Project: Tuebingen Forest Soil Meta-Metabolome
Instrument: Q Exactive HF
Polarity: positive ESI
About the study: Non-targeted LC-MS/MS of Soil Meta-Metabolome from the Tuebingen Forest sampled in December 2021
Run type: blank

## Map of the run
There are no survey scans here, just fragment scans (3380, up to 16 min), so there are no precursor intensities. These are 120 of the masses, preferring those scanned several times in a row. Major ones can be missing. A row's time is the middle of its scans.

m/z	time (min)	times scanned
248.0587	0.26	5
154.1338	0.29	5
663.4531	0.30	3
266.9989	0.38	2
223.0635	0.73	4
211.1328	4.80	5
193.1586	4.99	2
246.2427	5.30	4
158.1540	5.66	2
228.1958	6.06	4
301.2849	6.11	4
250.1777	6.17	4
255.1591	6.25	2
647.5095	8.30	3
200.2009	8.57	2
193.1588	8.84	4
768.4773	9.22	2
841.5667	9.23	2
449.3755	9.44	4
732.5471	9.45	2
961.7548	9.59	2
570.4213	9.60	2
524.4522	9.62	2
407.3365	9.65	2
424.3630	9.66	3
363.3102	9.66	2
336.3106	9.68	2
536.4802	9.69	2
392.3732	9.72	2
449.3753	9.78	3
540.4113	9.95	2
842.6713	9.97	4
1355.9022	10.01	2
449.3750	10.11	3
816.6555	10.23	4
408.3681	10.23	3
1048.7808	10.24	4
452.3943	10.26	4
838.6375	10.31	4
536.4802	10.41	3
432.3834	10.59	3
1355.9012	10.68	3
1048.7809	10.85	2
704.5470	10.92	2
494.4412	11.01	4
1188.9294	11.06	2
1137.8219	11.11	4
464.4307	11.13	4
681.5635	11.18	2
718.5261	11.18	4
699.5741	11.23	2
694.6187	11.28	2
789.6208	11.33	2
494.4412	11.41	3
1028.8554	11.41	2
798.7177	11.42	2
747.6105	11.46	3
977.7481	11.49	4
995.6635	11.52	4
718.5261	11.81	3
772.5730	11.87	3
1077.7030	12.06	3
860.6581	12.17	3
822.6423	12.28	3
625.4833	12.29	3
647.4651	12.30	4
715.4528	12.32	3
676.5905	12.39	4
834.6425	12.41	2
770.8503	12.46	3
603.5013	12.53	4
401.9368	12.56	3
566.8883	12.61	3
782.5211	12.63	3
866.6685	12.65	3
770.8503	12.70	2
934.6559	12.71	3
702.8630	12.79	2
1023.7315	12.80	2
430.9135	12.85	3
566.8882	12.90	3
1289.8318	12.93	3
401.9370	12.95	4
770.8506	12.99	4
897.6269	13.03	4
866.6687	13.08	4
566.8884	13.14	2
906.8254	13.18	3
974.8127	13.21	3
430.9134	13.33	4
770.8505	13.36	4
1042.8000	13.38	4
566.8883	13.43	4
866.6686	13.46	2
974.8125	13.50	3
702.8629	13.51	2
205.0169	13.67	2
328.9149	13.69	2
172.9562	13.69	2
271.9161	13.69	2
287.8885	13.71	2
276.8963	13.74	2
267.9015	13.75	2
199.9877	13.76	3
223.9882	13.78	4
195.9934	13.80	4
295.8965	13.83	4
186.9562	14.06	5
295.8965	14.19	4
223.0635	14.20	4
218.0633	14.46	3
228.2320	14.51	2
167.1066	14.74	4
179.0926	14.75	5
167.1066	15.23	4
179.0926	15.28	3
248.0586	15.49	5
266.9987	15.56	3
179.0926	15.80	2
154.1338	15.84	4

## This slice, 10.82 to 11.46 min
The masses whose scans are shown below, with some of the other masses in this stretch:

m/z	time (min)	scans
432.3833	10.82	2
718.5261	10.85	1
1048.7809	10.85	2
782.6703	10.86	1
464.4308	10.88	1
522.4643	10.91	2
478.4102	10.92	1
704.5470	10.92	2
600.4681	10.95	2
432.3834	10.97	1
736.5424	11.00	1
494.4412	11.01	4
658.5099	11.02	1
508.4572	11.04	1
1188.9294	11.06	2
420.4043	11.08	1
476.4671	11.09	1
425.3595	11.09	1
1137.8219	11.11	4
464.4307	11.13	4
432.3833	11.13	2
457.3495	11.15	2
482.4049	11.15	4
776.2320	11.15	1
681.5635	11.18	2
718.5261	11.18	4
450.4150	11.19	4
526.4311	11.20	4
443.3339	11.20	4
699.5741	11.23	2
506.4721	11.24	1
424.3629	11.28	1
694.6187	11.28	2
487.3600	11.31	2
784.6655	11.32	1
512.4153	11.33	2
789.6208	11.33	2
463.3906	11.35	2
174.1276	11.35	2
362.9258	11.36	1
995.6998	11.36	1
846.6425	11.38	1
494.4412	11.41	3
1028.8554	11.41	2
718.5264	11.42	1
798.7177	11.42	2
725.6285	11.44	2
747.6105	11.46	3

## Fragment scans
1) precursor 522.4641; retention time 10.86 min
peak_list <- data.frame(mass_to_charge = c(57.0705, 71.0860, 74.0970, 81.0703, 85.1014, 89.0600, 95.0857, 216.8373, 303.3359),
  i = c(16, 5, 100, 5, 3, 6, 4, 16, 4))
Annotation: Ranked ion formulas (unconfirmed): C29H65NO4P+ 0.84. Under C29H65NO4P+: assigned ions: 95.0857 C7H11+, 81.0703 C6H9+, 74.0970 C4H12N+, 71.0860 C5H11+, 57.0705 C4H9+. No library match.

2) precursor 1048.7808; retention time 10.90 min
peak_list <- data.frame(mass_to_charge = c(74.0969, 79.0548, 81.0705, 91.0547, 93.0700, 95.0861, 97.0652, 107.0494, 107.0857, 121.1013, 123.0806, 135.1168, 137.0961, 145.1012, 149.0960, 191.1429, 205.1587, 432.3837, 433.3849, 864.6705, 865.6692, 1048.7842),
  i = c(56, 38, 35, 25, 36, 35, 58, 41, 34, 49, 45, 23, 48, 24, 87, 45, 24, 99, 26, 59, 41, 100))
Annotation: Small ions: 145.1012 C11H13+, 137.0961 C9H13O+, 135.1168 C10H15+, 123.0806 C8H11O+, 121.1013 C9H13+, 107.0857 C8H11+, 107.0494 C7H7O+, 97.0652 C6H9O+, 95.0861 C7H11+, 93.0700 C7H9+, 91.0547 C7H7+, 81.0705 C6H9+, 79.0548 C6H7+, 74.0969 C4H12N+. Possible markers: 91.0547 (benzyl or tropylium). No confident formula. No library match.

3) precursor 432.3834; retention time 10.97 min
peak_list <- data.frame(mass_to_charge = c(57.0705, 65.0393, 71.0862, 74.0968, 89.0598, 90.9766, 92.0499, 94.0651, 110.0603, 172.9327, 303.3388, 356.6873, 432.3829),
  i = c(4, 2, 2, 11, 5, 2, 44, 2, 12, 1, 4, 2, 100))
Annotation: Composition C28H50NO2+; not identified further.
Peaks:
57.0705: C4H9+
65.0393: C5H5+
74.0968: C4H12N+
92.0499: C6H6N+
94.0651: C6H8N+
110.0603: C6H8NO+
432.3829: precursor

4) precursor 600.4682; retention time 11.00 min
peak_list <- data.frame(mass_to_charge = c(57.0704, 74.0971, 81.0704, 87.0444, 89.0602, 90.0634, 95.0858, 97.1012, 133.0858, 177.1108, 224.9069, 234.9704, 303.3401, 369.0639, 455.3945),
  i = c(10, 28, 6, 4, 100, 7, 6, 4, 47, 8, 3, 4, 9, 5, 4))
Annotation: Composition C30H66NO10+; not identified further.
Peaks:
57.0704: C4H9+
81.0704: C6H9+
87.0444: C4H7O2+
89.0602: C4H9O2+
95.0858: C7H11+
97.1012: C7H13+
133.0858: C6H13O3+

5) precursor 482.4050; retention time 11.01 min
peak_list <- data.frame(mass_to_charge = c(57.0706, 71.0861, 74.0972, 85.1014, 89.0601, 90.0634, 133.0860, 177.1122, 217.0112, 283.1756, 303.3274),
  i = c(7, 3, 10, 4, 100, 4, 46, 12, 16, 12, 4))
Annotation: Likely formula C25H52O7 ([M+NH4]+, ion C25H56NO7+). Likely class: Organooxygen compounds.
Candidates for C25H52O7 [M+NH4]+, with the chance of each:
CCCCCCCCCCCCCOCCOCCOCCOCCOCCOCCO, p=21%
CCCCCCCCCCCC(C)OCCOCCOCCOCCOCCOCCO (in silico), p=12%
CC(C)CCCCCCCCCCOCCOCCOCCOCCOCCOCCO, p=3%
something else, p=64%
Peaks:
57.0706: C4H9+
283.1756: C12H27O7+

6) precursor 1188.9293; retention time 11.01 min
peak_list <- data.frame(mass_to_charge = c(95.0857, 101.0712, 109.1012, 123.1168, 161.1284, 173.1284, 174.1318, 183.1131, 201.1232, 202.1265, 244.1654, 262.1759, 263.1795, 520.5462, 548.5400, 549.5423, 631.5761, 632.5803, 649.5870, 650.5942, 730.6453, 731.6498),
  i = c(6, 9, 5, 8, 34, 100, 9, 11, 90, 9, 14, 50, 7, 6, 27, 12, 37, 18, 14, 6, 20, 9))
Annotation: Small ions: 123.1168 C9H15+, 101.0712 C4H9N2O+, 95.0857 C7H11+. No confident formula. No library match.

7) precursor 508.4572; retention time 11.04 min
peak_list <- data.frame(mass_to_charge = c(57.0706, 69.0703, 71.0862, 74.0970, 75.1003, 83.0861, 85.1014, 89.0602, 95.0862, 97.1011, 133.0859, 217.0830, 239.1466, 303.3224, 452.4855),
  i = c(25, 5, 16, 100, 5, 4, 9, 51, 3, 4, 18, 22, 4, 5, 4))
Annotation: Composition C28H62NO6+; not identified further.
Peaks:
57.0706: C4H9+
69.0703: C5H9+
71.0862: C5H11+
85.1014: C6H13+
97.1011: C7H13+

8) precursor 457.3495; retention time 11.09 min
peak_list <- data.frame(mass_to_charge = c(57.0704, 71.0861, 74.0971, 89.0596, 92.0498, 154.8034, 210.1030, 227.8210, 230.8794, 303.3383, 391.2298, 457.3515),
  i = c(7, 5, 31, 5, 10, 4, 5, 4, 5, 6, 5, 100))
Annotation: Small ions: 92.0498 C6H6N+, 89.0596 C4H9O2+, 74.0971 C4H12N+, 71.0861 C5H11+, 57.0704 C4H9+. Possible markers: 89.0596 (polyethylene glycol unit). No confident formula. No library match.

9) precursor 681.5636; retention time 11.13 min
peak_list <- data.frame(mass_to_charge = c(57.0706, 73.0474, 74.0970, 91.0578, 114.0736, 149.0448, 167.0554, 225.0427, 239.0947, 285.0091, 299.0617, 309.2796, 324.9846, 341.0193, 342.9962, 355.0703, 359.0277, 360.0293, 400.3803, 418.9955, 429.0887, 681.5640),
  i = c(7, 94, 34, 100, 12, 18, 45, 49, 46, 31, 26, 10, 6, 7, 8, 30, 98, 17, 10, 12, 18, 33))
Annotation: Small ions: 149.0448 C5H9O5+, 74.0970 C4H12N+. No confident formula. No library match.

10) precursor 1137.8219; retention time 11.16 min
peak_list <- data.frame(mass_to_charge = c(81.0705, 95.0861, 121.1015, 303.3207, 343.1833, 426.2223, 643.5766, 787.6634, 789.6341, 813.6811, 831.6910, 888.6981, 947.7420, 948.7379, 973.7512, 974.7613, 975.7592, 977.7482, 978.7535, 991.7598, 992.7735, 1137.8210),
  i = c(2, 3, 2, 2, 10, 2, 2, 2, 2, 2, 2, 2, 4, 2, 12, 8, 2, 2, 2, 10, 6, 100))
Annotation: Small ions: 121.1015 C9H13+, 95.0861 C7H11+, 81.0705 C6H9+. No confident formula. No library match.

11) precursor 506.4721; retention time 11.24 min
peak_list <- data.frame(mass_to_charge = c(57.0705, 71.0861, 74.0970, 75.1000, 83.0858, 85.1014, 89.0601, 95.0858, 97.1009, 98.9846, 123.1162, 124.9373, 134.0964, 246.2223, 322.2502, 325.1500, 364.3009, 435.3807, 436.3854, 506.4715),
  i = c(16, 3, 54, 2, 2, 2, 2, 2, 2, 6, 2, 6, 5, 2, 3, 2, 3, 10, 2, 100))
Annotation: Ranked ion formulas (unconfirmed): C36H60N+ 0.64. Under C36H60N+: fragments: 364.3009 C26H38N+, 246.2223 C17H28N+, 134.0964 C9H12N+, 74.0970 C4H12N+, 71.0861 C5H11+, 57.0705 C4H9+. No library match.

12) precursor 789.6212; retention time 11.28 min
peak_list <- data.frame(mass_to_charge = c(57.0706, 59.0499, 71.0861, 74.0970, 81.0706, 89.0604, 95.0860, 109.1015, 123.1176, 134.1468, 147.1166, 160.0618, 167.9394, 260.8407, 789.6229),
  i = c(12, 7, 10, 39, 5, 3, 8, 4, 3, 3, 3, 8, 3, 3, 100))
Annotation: Small ions: 160.0618 C7H6N5+, 123.1176 C9H15+, 109.1015 C8H13+, 95.0860 C7H11+, 89.0604 C4H9O2+, 74.0970 C4H12N+, 71.0861 C5H11+. No confident formula. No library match.

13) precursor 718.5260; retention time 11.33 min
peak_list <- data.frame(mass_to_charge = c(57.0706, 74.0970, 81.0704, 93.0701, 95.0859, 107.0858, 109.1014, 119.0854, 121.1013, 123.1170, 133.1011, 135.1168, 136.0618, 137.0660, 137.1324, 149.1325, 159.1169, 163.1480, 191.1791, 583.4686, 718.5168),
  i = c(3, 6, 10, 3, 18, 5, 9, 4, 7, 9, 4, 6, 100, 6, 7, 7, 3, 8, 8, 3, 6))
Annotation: Tentative composition C43H68N5O4+.
Peaks:
74.0970: C4H12N+
81.0704: C6H9+
95.0859: C7H11+
107.0858: C8H11+
109.1014: C8H13+
119.0854: C9H11+
121.1013: C9H13+
123.1170: C9H15+
135.1168: C10H15+
137.1324: C10H17+
149.1325: C11H17+
163.1480: C12H19+
191.1791: C14H23+

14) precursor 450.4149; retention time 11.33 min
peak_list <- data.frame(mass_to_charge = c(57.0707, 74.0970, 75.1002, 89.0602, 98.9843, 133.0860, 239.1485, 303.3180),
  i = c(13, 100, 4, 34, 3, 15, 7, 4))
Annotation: Tentative composition C25H56NO5+.
Peaks:
57.0707: C4H9+

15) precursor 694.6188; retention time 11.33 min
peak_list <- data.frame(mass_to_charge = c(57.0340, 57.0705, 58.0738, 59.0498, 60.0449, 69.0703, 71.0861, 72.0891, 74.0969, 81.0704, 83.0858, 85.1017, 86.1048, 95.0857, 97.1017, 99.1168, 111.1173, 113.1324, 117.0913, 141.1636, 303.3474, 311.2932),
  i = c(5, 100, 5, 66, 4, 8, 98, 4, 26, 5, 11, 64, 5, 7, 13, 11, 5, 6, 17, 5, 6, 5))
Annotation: Tentative composition C39H84NO8+.
Peaks:
57.0340: C3H5O+
57.0705: C4H9+
59.0498: C3H7O+
69.0703: C5H9+
71.0861: C5H11+
81.0704: C6H9+
83.0858: C6H11+
85.1017: C6H13+
95.0857: C7H11+
97.1017: C7H13+
99.1168: C7H15+
111.1173: C8H15+
113.1324: C8H17+
117.0913: C6H13O2+
141.1636: C10H21+

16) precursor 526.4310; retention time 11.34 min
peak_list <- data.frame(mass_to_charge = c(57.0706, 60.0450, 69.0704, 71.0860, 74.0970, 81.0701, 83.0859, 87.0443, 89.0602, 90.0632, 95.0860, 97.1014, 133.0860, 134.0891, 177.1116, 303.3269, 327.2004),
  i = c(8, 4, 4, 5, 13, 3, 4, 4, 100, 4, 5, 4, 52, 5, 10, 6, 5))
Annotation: Tentative composition C27H60NO8+.
Candidates for C27H56O8 [M+NH4]+, with the chance of each:
CCCCCCCCCCCCCOCCOCCOCCOCCOCCOCCOCCO, p=24%
CC(C)CCCCCCCCCCOCCOCCOCCOCCOCCOCCOCCO, p=3%
CCCCCCCCCCCC(C)OCCOCCOCCOCCOCCOCCOCCO (in silico), p=3%
something else, p=70%
Peaks:
57.0706: C4H9+
71.0860: C5H11+
83.0859: C6H11+
95.0860: C7H11+

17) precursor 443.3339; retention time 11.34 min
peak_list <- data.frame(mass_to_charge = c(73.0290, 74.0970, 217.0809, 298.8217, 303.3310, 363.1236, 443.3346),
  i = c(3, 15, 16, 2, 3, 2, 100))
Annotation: Composition C23H48NaO6+; not identified further. Another ion of the same compound would help confirm this.

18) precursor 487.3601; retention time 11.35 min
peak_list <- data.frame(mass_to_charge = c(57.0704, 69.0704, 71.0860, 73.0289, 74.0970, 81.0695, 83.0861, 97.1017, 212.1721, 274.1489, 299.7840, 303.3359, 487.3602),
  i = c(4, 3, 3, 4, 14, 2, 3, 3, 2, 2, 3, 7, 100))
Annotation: Composition C25H52NaO7+; not identified further. Another ion of the same compound would help confirm this.

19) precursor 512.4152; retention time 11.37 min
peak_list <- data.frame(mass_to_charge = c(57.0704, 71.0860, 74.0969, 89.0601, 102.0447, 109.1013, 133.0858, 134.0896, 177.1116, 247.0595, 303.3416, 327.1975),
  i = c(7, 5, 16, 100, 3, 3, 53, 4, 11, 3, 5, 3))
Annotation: Tentatively Dodecylheptaglycol, CCCCCCCCCCCCOCCOCCOCCOCCOCCOCCOCCO or a related isomer (C26H54O8, [M+NH4]+).
Peaks:
57.0704: C4H9+
71.0860: C5H11+
89.0601: C4H9O2+
133.0858: C6H13O3+

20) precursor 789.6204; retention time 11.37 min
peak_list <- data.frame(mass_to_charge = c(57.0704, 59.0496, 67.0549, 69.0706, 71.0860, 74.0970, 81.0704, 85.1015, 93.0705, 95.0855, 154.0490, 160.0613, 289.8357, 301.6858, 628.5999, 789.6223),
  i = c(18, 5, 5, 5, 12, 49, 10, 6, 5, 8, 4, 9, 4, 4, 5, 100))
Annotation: Small ions: 160.0613 C6H10NO4+, 95.0855 C7H11+, 93.0705 C7H9+, 85.1015 C6H13+, 81.0704 C6H9+, 74.0970 C4H12N+, 71.0860 C5H11+, 69.0706 C5H9+, 67.0549 C5H7+, 59.0496 C3H7O+, 57.0704 C4H9+. No confident formula. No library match.

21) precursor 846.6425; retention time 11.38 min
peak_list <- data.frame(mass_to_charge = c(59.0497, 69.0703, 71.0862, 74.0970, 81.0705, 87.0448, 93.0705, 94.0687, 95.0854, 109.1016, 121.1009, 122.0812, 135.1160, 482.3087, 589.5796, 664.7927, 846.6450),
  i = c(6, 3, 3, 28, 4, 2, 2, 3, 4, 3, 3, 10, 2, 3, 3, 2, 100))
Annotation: Small ions: 122.0812 C4H12NO3+, 109.1016 C8H13+, 95.0854 C7H11+, 93.0705 C7H9+, 87.0448 C4H7O2+, 81.0705 C6H9+, 74.0970 C4H12N+, 71.0862 C5H11+, 69.0703 C5H9+, 59.0497 C3H7O+. No confident formula. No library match.

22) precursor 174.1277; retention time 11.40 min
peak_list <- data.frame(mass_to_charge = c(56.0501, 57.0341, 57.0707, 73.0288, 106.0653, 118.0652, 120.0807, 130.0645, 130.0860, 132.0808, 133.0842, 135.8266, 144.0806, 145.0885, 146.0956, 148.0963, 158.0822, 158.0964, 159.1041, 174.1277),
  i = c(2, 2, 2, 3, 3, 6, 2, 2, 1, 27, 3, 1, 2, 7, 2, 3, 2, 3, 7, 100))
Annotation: [M+H]+ of C12H15N, probably 2,2,4-Trimethyl-1,2-dihydroquinoline, CC1=CC(C)(C)Nc2ccccc21.
Candidates for C12H15N [M+H]+, with the chance of each:
2,2,4-Trimethyl-1,2-dihydroquinoline, CC1=CC(C)(C)Nc2ccccc21, p=84%
something else, p=16%
Peaks:
56.0501: C3H6N+
57.0707: C4H9+
106.0653: C7H8N+ (C5H8 lost)
118.0652: C8H8N+ (C4H8 lost)
120.0807: C8H10N+ (C4H6 lost)
132.0808: C9H10N+ (C3H6 lost)
144.0806: C10H10N+ (C2H6 lost)
145.0885: C10H11N+•
158.0964: C11H12N+ (CH4 lost)
159.1041: C11H13N+•
174.1277: precursor

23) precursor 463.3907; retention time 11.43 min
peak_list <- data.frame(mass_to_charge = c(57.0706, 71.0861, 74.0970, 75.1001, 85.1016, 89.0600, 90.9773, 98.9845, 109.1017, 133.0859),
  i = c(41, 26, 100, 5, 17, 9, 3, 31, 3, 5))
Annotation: Tentative composition C26H56O4P+.
Peaks:
57.0706: C4H9+
71.0861: C5H11+
85.1016: C6H13+
98.9845: H4O4P+

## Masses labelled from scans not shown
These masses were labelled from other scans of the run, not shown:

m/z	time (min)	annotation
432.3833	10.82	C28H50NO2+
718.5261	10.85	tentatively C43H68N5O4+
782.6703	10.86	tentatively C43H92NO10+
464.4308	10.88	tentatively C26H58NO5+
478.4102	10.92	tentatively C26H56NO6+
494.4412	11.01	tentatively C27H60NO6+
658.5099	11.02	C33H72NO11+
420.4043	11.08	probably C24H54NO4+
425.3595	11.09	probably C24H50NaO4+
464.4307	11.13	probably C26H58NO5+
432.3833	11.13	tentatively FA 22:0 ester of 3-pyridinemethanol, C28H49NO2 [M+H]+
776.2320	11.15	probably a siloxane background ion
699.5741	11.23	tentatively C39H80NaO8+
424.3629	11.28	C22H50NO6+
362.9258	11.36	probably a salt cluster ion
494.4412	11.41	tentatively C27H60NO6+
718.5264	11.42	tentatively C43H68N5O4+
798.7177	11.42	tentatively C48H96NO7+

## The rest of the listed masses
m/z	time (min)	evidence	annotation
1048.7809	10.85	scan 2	no label
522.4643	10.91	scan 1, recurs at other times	no label (perhaps background, or a peak's tail)
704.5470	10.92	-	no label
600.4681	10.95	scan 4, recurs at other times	C30H66NO10+ (perhaps background, or a peak's tail)
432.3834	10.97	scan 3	C28H50NO2+
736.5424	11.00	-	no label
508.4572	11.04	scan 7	C28H62NO6+
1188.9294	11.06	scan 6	no label
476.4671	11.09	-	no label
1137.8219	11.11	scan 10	no label
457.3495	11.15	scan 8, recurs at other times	no label (perhaps background, or a peak's tail)
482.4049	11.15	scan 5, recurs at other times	probably C25H52O7 [M+NH4]+ (perhaps background, or a peak's tail)
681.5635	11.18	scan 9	no label
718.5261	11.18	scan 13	tentatively C43H68N5O4+
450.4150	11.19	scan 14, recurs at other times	tentatively C25H56NO5+ (perhaps background, or a peak's tail)
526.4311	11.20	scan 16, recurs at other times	tentatively C27H60NO8+ (perhaps background, or a peak's tail)
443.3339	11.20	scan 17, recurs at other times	probably C23H48NaO6+ (perhaps background, or a peak's tail)
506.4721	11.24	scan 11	no label
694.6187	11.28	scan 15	tentatively C39H84NO8+
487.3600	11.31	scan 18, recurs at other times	probably C25H52NaO7+ (perhaps background, or a peak's tail)
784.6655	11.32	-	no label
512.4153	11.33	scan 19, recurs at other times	tentatively Dodecylheptaglycol or an isomer, C26H54O8 [M+NH4]+, usually a lab contaminant (perhaps background, or a peak's tail)
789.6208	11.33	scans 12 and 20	no label
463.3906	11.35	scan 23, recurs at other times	tentatively C26H56O4P+ (perhaps background, or a peak's tail)
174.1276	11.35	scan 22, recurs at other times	likely 2,2,4-Trimethyl-1,2-dihydroquinoline, C12H15N [M+H]+, usually a lab contaminant (perhaps background, or a peak's tail)
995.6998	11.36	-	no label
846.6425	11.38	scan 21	no label
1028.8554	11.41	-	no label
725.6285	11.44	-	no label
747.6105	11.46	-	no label